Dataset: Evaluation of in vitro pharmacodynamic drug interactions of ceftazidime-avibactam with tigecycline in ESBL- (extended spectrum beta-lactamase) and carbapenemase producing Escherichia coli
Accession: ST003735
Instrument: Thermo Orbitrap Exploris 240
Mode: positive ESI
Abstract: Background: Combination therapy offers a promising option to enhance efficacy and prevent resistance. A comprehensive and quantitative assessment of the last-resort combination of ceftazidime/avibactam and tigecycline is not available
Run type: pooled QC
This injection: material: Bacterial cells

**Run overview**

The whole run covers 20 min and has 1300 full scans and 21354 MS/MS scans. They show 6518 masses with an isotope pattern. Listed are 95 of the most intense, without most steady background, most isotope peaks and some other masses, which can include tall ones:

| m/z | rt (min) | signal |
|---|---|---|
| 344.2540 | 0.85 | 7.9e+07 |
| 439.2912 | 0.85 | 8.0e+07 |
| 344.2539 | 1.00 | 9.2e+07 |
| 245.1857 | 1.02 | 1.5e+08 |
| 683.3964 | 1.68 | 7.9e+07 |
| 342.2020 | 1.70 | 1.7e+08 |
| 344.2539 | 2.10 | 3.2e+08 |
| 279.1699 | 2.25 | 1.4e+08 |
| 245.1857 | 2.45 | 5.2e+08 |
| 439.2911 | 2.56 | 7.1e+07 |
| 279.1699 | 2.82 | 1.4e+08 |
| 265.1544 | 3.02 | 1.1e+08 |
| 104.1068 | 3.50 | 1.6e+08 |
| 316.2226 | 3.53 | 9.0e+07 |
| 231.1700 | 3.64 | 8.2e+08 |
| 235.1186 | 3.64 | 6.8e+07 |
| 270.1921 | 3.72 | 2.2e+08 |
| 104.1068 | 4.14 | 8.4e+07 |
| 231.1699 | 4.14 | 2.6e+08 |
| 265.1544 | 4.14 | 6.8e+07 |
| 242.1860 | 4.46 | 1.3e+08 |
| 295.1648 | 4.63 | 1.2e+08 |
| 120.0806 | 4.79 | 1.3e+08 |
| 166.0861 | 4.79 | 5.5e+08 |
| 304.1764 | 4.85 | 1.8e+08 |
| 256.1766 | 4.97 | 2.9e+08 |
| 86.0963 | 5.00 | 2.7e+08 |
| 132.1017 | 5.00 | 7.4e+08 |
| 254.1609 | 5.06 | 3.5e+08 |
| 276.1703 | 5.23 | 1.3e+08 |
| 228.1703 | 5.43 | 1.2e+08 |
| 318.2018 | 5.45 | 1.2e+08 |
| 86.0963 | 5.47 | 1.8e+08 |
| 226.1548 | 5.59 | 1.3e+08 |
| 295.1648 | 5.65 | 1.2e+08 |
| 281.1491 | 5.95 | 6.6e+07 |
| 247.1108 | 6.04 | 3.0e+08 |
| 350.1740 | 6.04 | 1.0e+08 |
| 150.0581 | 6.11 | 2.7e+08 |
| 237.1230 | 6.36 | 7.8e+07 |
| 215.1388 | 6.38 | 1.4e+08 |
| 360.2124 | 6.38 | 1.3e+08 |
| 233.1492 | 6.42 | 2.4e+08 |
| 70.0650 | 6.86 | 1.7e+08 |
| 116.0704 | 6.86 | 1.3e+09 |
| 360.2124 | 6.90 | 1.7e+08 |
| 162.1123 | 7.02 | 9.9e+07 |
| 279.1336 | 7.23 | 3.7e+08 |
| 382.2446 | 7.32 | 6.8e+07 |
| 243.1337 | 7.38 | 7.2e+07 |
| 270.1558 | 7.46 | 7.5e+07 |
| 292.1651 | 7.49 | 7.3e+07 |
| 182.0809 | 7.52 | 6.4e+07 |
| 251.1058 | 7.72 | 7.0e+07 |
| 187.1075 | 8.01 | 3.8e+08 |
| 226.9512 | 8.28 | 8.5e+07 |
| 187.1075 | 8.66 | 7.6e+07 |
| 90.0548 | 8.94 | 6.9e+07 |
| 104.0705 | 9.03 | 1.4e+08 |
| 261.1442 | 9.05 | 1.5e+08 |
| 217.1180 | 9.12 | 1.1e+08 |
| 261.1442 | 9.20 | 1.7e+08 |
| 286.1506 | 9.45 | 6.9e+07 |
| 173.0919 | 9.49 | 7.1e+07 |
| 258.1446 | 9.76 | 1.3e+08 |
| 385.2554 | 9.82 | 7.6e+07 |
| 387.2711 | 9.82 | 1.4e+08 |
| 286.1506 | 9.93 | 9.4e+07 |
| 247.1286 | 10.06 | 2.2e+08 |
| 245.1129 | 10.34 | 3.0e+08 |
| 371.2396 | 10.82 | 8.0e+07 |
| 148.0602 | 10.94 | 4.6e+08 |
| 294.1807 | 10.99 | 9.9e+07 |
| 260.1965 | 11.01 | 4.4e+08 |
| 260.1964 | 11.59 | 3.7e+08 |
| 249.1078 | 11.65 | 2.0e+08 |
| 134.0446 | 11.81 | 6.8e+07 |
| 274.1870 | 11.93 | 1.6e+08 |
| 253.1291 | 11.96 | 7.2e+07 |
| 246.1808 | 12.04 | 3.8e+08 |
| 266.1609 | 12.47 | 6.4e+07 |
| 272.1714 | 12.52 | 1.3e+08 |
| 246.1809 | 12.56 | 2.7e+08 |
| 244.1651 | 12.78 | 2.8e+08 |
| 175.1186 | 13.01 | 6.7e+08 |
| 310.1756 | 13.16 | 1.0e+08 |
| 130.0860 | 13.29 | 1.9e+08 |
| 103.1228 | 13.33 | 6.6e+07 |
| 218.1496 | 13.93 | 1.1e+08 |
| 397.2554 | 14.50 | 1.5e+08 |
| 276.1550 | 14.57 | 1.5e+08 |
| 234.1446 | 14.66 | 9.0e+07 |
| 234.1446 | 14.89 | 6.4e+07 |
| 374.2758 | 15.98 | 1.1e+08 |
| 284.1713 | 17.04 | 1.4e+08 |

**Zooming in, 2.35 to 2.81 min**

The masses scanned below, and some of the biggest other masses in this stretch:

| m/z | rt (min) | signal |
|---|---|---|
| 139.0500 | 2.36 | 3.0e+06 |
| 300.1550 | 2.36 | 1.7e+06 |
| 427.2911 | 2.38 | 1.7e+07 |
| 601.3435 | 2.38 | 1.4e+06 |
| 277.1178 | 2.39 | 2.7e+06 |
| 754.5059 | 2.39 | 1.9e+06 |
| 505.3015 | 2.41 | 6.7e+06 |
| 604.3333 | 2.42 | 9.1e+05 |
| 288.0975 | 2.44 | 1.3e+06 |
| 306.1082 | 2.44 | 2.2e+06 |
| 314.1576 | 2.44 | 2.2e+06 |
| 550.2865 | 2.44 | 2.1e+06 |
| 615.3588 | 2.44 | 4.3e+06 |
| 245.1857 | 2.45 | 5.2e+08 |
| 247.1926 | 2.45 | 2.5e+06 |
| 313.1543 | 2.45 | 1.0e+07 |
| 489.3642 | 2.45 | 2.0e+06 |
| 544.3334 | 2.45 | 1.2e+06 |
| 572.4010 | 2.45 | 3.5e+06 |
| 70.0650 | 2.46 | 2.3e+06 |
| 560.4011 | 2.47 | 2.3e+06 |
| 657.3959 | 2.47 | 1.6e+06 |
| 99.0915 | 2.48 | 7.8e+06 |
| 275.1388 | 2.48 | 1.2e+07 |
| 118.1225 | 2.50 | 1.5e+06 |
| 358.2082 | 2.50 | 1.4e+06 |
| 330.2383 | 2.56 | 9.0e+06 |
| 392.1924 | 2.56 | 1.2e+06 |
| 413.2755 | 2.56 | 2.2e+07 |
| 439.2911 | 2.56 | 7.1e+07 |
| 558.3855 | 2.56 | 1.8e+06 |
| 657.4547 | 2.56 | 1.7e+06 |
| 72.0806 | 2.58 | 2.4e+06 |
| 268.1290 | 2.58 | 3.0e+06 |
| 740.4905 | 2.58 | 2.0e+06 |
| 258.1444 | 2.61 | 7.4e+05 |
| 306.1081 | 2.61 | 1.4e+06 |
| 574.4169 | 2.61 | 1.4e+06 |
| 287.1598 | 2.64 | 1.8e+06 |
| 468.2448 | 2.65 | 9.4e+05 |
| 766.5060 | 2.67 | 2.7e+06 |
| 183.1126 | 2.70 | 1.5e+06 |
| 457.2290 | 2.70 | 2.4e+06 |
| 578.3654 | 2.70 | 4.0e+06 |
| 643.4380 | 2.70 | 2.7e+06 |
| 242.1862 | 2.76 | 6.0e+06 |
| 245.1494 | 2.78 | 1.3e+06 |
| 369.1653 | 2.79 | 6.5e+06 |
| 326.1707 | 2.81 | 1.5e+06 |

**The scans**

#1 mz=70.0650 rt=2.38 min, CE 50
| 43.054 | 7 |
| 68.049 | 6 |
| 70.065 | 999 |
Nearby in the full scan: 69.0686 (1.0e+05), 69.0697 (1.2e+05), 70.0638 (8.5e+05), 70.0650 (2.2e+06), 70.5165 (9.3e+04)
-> Ion formula C4H8N+; adduct and structure open. Estimated probability 0.99.
Fragment ions: 43.054 C3H7+ (HCN lost); 70.065 precursor

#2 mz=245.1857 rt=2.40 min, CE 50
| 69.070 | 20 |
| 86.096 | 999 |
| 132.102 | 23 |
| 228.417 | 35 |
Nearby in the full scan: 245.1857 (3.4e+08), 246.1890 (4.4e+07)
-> Ion C12H25N2O3+, likely [M+H]+ of C12H24N2O3; structure open. Estimated probability 1.00.
Possible structures for C12H24N2O3 [M+H]+ (probability): Isoleucylisoleucine, CCC(C)C(N)C(=O)NC(C(=O)O)C(C)CC 0.06; Leucylleucine, CC(C)CC(N)C(=O)NC(CC(C)C)C(=O)O 0.05; H-Leu-Ile-OH, CCC(C)C(NC(=O)C(N)CC(C)C)C(=O)O 0.05; H-Ile-Leu-OH, CCC(C)C(N)C(=O)NC(CC(C)C)C(=O)O 0.04; other 0.80
Fragment ions: 86.096 C5H12N+ (C7H13NO3 lost)

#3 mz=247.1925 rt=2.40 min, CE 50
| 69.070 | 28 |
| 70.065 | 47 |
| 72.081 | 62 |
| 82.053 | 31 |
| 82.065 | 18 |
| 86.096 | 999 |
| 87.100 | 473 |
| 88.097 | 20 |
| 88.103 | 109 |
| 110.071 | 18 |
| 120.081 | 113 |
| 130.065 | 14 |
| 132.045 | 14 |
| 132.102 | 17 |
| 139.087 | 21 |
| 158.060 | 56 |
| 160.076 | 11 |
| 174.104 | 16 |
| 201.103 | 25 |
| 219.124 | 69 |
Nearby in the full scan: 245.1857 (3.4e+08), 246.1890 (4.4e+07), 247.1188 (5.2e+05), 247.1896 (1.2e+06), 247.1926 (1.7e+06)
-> Tentatively H-Leu-Ile-OH, CCC(C)C(NC(=O)C(N)CC(C)C)C(=O)O or a related isomer (C12H24N2O3, [M+H]+). What was isolated is the M+2 isotope of that ion. Estimated probability 0.51. The spectrum may be mixed.

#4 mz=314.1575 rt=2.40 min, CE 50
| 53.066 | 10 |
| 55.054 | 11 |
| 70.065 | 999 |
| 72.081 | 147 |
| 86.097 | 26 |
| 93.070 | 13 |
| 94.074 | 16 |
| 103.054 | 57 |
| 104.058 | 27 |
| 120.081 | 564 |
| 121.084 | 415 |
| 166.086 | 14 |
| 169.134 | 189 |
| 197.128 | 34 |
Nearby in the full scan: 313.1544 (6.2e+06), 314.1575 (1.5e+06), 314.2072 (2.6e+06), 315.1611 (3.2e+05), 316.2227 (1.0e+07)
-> Tentatively Phe-Phe, NC(Cc1ccccc1)C(=O)NC(Cc1ccccc1)C(=O)O or a related isomer (C18H20N2O3, [M+H]+). What was isolated is the M+1 isotope of that ion. Estimated probability 0.52. The spectrum may be mixed.

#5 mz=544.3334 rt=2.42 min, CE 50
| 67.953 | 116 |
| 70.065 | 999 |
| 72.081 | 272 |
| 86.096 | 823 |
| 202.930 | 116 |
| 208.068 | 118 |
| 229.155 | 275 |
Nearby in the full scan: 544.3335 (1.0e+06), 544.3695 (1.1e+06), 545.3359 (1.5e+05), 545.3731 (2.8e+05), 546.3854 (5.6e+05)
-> Ion formula probably C25H46N5O8+. Estimated probability 0.70. The spectrum may be mixed.
Fragment ions: 70.065 C4H8N+; 72.081 C4H10N+; 86.096 C5H12N+; 229.155 C11H21N2O3+

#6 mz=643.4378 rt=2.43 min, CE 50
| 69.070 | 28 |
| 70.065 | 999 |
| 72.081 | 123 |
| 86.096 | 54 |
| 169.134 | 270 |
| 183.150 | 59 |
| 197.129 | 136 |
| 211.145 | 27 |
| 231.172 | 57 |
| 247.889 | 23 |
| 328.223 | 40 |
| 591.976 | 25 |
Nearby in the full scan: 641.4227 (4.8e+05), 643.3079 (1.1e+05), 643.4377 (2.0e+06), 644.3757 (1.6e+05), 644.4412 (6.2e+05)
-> Ion formula probably C31H59N6O8+. Estimated probability 0.57.
Fragment ions: 70.065 C4H8N+; 72.081 C4H10N+; 86.096 C5H12N+; 169.134 C9H17N2O+; 183.150 C10H19N2O+; 197.129 C10H17N2O2+; 328.223 C16H30N3O4+

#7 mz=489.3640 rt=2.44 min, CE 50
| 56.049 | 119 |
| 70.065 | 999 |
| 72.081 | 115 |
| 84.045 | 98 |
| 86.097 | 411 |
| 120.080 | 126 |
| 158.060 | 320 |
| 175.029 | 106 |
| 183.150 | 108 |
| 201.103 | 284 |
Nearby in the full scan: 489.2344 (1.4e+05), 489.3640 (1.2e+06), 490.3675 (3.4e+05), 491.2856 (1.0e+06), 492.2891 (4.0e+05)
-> Comes out with scan 2, and together they fit one molecule, C12H24N2O3, as [M+H]+ there and [2M+H]+ here. That would make the ion C24H49N4O6+.
Fragment ions: 56.049 C3H6N+; 70.065 C4H8N+; 72.081 C4H10N+; 84.045 C4H6NO+; 86.097 C5H12N+; 120.080 C8H10N+; 158.060 C10H8NO+; 201.103 C12H13N2O+

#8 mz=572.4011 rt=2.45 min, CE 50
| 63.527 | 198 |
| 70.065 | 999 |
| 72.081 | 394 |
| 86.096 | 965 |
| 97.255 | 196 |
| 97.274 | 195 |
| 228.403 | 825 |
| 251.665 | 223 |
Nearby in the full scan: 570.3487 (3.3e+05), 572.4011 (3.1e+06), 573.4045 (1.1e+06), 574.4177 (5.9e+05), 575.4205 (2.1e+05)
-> Ion formula probably C28H54N5O7+. A better scan would help confirm this. Estimated probability 0.80.
Fragment ions: 70.065 C4H8N+; 72.081 C4H10N+; 86.096 C5H12N+

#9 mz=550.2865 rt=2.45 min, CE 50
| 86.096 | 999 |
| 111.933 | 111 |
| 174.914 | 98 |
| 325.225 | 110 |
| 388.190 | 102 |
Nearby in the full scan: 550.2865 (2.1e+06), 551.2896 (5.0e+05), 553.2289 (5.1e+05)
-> By mass alone: 86.096 C5H12N+. Often a marker: 86.096 (leucine or isoleucine immonium); isomers are possible. Formula: undetermined. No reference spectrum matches.

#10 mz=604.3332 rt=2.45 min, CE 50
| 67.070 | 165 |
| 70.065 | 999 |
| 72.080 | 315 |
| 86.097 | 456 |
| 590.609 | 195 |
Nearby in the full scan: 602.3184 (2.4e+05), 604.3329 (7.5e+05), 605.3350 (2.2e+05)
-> Ion formula probably C30H46N5O8+. Estimated probability 0.52.
Fragment ions: 70.065 C4H8N+; 72.080 C4H10N+; 86.097 C5H12N+

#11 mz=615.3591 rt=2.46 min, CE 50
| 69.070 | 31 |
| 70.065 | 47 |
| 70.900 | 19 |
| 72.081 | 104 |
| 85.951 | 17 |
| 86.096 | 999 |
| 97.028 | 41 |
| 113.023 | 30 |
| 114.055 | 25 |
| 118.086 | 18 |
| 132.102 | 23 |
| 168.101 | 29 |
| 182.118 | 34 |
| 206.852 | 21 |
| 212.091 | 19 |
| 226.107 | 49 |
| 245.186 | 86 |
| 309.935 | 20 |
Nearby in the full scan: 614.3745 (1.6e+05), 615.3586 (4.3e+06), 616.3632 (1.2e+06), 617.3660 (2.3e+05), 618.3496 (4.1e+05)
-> By mass alone: 86.096 C5H12N+, 72.081 C4H10N+. Often a marker: 86.096 (leucine or isoleucine immonium); isomers are possible. Ranked ion formulas (unconfirmed): C29H51N4O10+ 0.47. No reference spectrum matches.

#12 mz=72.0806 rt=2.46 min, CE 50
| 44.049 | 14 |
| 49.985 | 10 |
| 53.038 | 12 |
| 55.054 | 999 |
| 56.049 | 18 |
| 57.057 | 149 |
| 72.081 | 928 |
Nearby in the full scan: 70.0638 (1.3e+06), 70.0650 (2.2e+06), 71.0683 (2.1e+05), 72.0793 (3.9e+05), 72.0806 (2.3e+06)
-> Ion formula C4H10N+; adduct and structure open. Possibly formed in the source. Estimated probability 1.00.
Fragment ions: 55.054 C4H7+ (NH3 lost); 72.081 precursor

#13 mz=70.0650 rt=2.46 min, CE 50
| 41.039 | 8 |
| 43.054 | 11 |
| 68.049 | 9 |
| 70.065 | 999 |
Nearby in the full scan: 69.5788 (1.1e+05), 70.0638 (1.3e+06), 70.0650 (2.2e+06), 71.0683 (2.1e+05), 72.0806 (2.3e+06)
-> Ion formula C4H8N+; adduct and structure open. Estimated probability 0.99.
Fragment ions: 41.039 C3H5+ (CH3N lost); 43.054 C3H7+ (HCN lost); 70.065 precursor

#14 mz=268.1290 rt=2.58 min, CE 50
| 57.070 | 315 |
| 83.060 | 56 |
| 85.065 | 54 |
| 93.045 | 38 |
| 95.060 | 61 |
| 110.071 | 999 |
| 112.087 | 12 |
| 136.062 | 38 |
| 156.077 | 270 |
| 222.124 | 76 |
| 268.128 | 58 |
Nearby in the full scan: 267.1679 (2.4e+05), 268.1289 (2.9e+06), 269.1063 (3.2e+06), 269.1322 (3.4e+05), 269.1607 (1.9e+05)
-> Ion C12H18N3O4+, likely [M+H]+ of C12H17N3O4; structure open. Estimated probability 0.99.
Fragment ions: 57.070 C4H9+; 83.060 C4H7N2+ (C8H11NO4 lost); 85.065 C5H9O+ (C7H9N3O3 lost); 95.060 C5H7N2+ (C7H11NO4 lost); 110.071 C5H8N3+ (C7H10O4 lost); 156.077 C6H10N3O2+ (C6H8O2 lost); 222.124 C11H16N3O2+ (CH2O2 lost); 268.128 precursor

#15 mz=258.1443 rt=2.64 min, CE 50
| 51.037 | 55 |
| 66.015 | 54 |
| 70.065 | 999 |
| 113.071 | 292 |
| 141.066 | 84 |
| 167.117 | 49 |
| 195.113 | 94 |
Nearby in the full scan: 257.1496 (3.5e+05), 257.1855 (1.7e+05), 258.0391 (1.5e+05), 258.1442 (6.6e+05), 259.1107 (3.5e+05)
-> Ion C11H20N3O4+, likely [M+H]+ of C11H19N3O4; structure open. Estimated probability 0.95.
Possible structures for C11H19N3O4 [M+H]+ (probability): CC(C)C(NC(=O)C1CCCN1C(N)=O)C(=O)O (in silico) 0.14; CC(C)C(NC(N)=O)C(=O)N1CCCC1C(=O)O 0.06; other 0.80
Fragment ions: 70.065 C4H8N+ (C7H12N2O4 lost); 113.071 C5H9N2O+ (C6H11NO3 lost); 141.066 C6H9N2O2+ (C5H11NO2 lost); 167.117 C9H15N2O+ (C2H5NO3 lost); 195.113 C10H15N2O2+ (CH5NO2 lost)

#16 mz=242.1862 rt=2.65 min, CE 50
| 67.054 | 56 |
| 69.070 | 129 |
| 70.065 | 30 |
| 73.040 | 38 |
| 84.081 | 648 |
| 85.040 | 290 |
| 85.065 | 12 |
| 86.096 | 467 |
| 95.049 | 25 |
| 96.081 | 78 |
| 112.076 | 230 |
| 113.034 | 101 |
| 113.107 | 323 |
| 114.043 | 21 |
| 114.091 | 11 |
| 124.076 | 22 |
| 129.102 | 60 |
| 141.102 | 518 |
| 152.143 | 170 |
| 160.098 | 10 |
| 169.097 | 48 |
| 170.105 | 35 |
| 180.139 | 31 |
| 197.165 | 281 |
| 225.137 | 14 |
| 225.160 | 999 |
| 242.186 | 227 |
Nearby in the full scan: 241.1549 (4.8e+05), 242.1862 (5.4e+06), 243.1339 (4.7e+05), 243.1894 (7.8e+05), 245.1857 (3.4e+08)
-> Ion C12H24N3O2+, likely [M+H]+ of C12H23N3O2; structure open. Estimated probability 0.74.
Possible structures for C12H23N3O2 [M+H]+ (probability): 3-(4-aminobutyl)-6-(2-methylpropyl)piperazine-2,5-dione, CC(C)CC1NC(=O)C(CCCCN)NC1=O 0.34; 3-(4-aminobutyl)-6-[(2S)-butan-2-yl]piperazine-2,5-dione, CCC(C)C1NC(=O)C(CCCCN)NC1=O (in silico) 0.12; other 0.54
Fragment ions: 67.054 C5H7+ (C7H17N3O2 lost); 69.070 C5H9+ (C7H15N3O2 lost); 84.081 C5H10N+ (C7H14N2O2 lost); 85.040 C3H5N2O+ (C9H19NO lost); 86.096 C5H12N+ (C7H12N2O2 lost); 96.081 C6H10N+ (C6H14N2O2 lost); 112.076 C6H10NO+ (C6H14N2O lost); 113.034 C4H5N2O2+ (C8H19N lost); 113.107 C6H13N2+ (C6H11NO2 lost); 129.102 C6H13N2O+ (C6H11NO lost); 141.102 C7H13N2O+ (C5H11NO lost); 152.143 C10H18N+ (C2H6N2O2 lost); 169.097 C8H13N2O2+ (C4H11N lost); 197.165 C11H21N2O+ (CH3NO lost); 225.160 C12H21N2O2+ (NH3 lost); 242.186 precursor

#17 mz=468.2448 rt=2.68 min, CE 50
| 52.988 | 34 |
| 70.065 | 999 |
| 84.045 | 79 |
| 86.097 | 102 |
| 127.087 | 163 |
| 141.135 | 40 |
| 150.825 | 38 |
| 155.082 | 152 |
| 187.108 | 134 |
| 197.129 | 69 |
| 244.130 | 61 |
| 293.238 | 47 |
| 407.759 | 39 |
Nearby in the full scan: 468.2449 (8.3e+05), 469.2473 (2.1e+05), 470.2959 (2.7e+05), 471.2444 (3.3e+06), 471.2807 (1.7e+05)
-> Ion C21H34N5O7+, likely [M+H]+ of C21H33N5O7; structure open. Estimated probability 0.98.
Fragment ions: 70.065 C4H8N+; 84.045 C4H6NO+; 86.097 C5H12N+; 127.087 C6H11N2O+; 155.082 C7H11N2O2+; 187.108 C8H15N2O3+; 197.129 C10H17N2O2+

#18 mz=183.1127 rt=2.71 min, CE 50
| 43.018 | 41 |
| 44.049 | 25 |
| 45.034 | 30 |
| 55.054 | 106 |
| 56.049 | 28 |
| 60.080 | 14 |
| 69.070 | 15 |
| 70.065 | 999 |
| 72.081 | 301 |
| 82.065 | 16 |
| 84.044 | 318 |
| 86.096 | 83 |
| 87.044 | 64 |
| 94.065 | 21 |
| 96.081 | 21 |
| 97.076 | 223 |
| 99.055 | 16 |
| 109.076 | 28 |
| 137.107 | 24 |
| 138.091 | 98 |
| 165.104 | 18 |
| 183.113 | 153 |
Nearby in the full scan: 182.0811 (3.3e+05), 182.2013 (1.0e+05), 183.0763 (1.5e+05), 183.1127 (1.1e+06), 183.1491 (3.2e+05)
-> Ion formula C9H15N2O2+; adduct and structure open. Estimated probability 0.97.
Fragment ions: 43.018 C2H3O+ (C7H12N2O lost); 55.054 C4H7+ (C5H8N2O2 lost); 70.065 C4H8N+ (C5H7NO2 lost); 72.081 C4H10N+ (C5H5NO2 lost); 84.044 C4H6NO+ (C5H9NO lost); 86.096 C5H12N+ (C4H3NO2 lost); 87.044 C4H7O2+ (C5H8N2 lost); 97.076 C5H9N2+ (C4H6O2 lost); 138.091 C8H12NO+ (CH3NO lost); 183.113 precursor

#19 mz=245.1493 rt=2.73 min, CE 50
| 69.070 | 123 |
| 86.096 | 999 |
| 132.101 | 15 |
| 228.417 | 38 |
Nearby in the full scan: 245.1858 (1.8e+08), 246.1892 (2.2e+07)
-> Ion C11H21N2O4+, likely [M+H]+ of C11H20N2O4; structure open. Estimated probability 0.97. The spectrum may be mixed.
Fragment ions: 69.070 C5H9+ (C6H12N2O4 lost); 86.096 C5H12N+ (C6H9NO4 lost)

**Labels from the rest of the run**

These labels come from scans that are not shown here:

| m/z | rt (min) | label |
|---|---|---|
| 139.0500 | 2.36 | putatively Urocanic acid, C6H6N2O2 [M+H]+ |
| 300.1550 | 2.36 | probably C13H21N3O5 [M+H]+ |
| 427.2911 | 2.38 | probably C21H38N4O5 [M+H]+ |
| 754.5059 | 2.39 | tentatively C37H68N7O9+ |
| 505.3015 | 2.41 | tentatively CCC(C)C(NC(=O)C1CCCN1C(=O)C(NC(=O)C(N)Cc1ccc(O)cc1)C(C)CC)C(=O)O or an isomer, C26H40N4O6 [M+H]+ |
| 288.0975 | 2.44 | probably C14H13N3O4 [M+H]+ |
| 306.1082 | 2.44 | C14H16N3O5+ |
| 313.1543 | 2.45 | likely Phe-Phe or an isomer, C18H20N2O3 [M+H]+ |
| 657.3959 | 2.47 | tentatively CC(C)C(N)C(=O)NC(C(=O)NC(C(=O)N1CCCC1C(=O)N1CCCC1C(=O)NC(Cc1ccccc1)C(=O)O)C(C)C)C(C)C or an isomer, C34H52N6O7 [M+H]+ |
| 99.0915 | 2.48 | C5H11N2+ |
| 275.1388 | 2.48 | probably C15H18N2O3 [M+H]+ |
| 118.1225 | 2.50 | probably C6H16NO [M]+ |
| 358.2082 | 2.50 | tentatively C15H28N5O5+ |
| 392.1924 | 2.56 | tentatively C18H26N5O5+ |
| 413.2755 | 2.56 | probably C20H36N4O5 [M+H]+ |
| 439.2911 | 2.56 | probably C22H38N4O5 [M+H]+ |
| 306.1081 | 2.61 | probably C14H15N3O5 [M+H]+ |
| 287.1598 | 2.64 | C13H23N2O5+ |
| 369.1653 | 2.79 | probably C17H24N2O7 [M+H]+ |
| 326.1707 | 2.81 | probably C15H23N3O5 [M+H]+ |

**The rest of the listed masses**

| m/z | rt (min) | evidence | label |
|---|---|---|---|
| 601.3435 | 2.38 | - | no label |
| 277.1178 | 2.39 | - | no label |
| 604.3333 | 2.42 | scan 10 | tentatively C30H46N5O8+ |
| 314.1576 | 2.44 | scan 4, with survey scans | probably an isotope peak of 313.1543 |
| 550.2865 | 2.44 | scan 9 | no label |
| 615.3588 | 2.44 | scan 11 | no label |
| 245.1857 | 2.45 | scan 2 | probably C12H24N2O3 [M+H]+ |
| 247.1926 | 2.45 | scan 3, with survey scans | probably an isotope peak of 245.1857 |
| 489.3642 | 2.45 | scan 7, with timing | probably [2M+H]+ of the molecule that gives 245.1857 (C12H24N2O3) |
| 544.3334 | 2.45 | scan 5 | tentatively C25H46N5O8+ (the spectrum may be mixed) |
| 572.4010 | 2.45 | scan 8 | tentatively C28H54N5O7+ |
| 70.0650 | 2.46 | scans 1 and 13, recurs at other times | C4H8N+ (perhaps background, or a peak's tail) |
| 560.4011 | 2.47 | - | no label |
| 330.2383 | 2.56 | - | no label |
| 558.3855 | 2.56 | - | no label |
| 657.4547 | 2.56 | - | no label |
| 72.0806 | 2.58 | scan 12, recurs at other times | C4H10N+ (perhaps background, or a peak's tail) |
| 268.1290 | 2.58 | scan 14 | probably C12H17N3O4 [M+H]+ |
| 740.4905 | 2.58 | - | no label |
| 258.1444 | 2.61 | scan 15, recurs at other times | probably C11H19N3O4 [M+H]+ (perhaps background, or a peak's tail) |
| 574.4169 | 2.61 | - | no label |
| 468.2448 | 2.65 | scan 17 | probably C21H33N5O7 [M+H]+ |
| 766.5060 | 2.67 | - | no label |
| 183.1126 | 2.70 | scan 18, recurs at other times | C9H15N2O2+ (perhaps background, or a peak's tail) |
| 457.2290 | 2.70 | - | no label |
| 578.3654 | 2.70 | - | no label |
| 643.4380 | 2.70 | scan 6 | tentatively C31H59N6O8+ |
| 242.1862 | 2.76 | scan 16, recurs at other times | probably C12H23N3O2 [M+H]+ (perhaps background, or a peak's tail) |
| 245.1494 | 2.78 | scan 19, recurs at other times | probably C11H20N2O4 [M+H]+ (the spectrum may be mixed) (perhaps background, or a peak's tail) |

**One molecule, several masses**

- At 2.45 min, 2 masses probably come from one molecule, C12H24N2O3: 245.1857 [M+H]+ and 489.3642 [2M+H]+.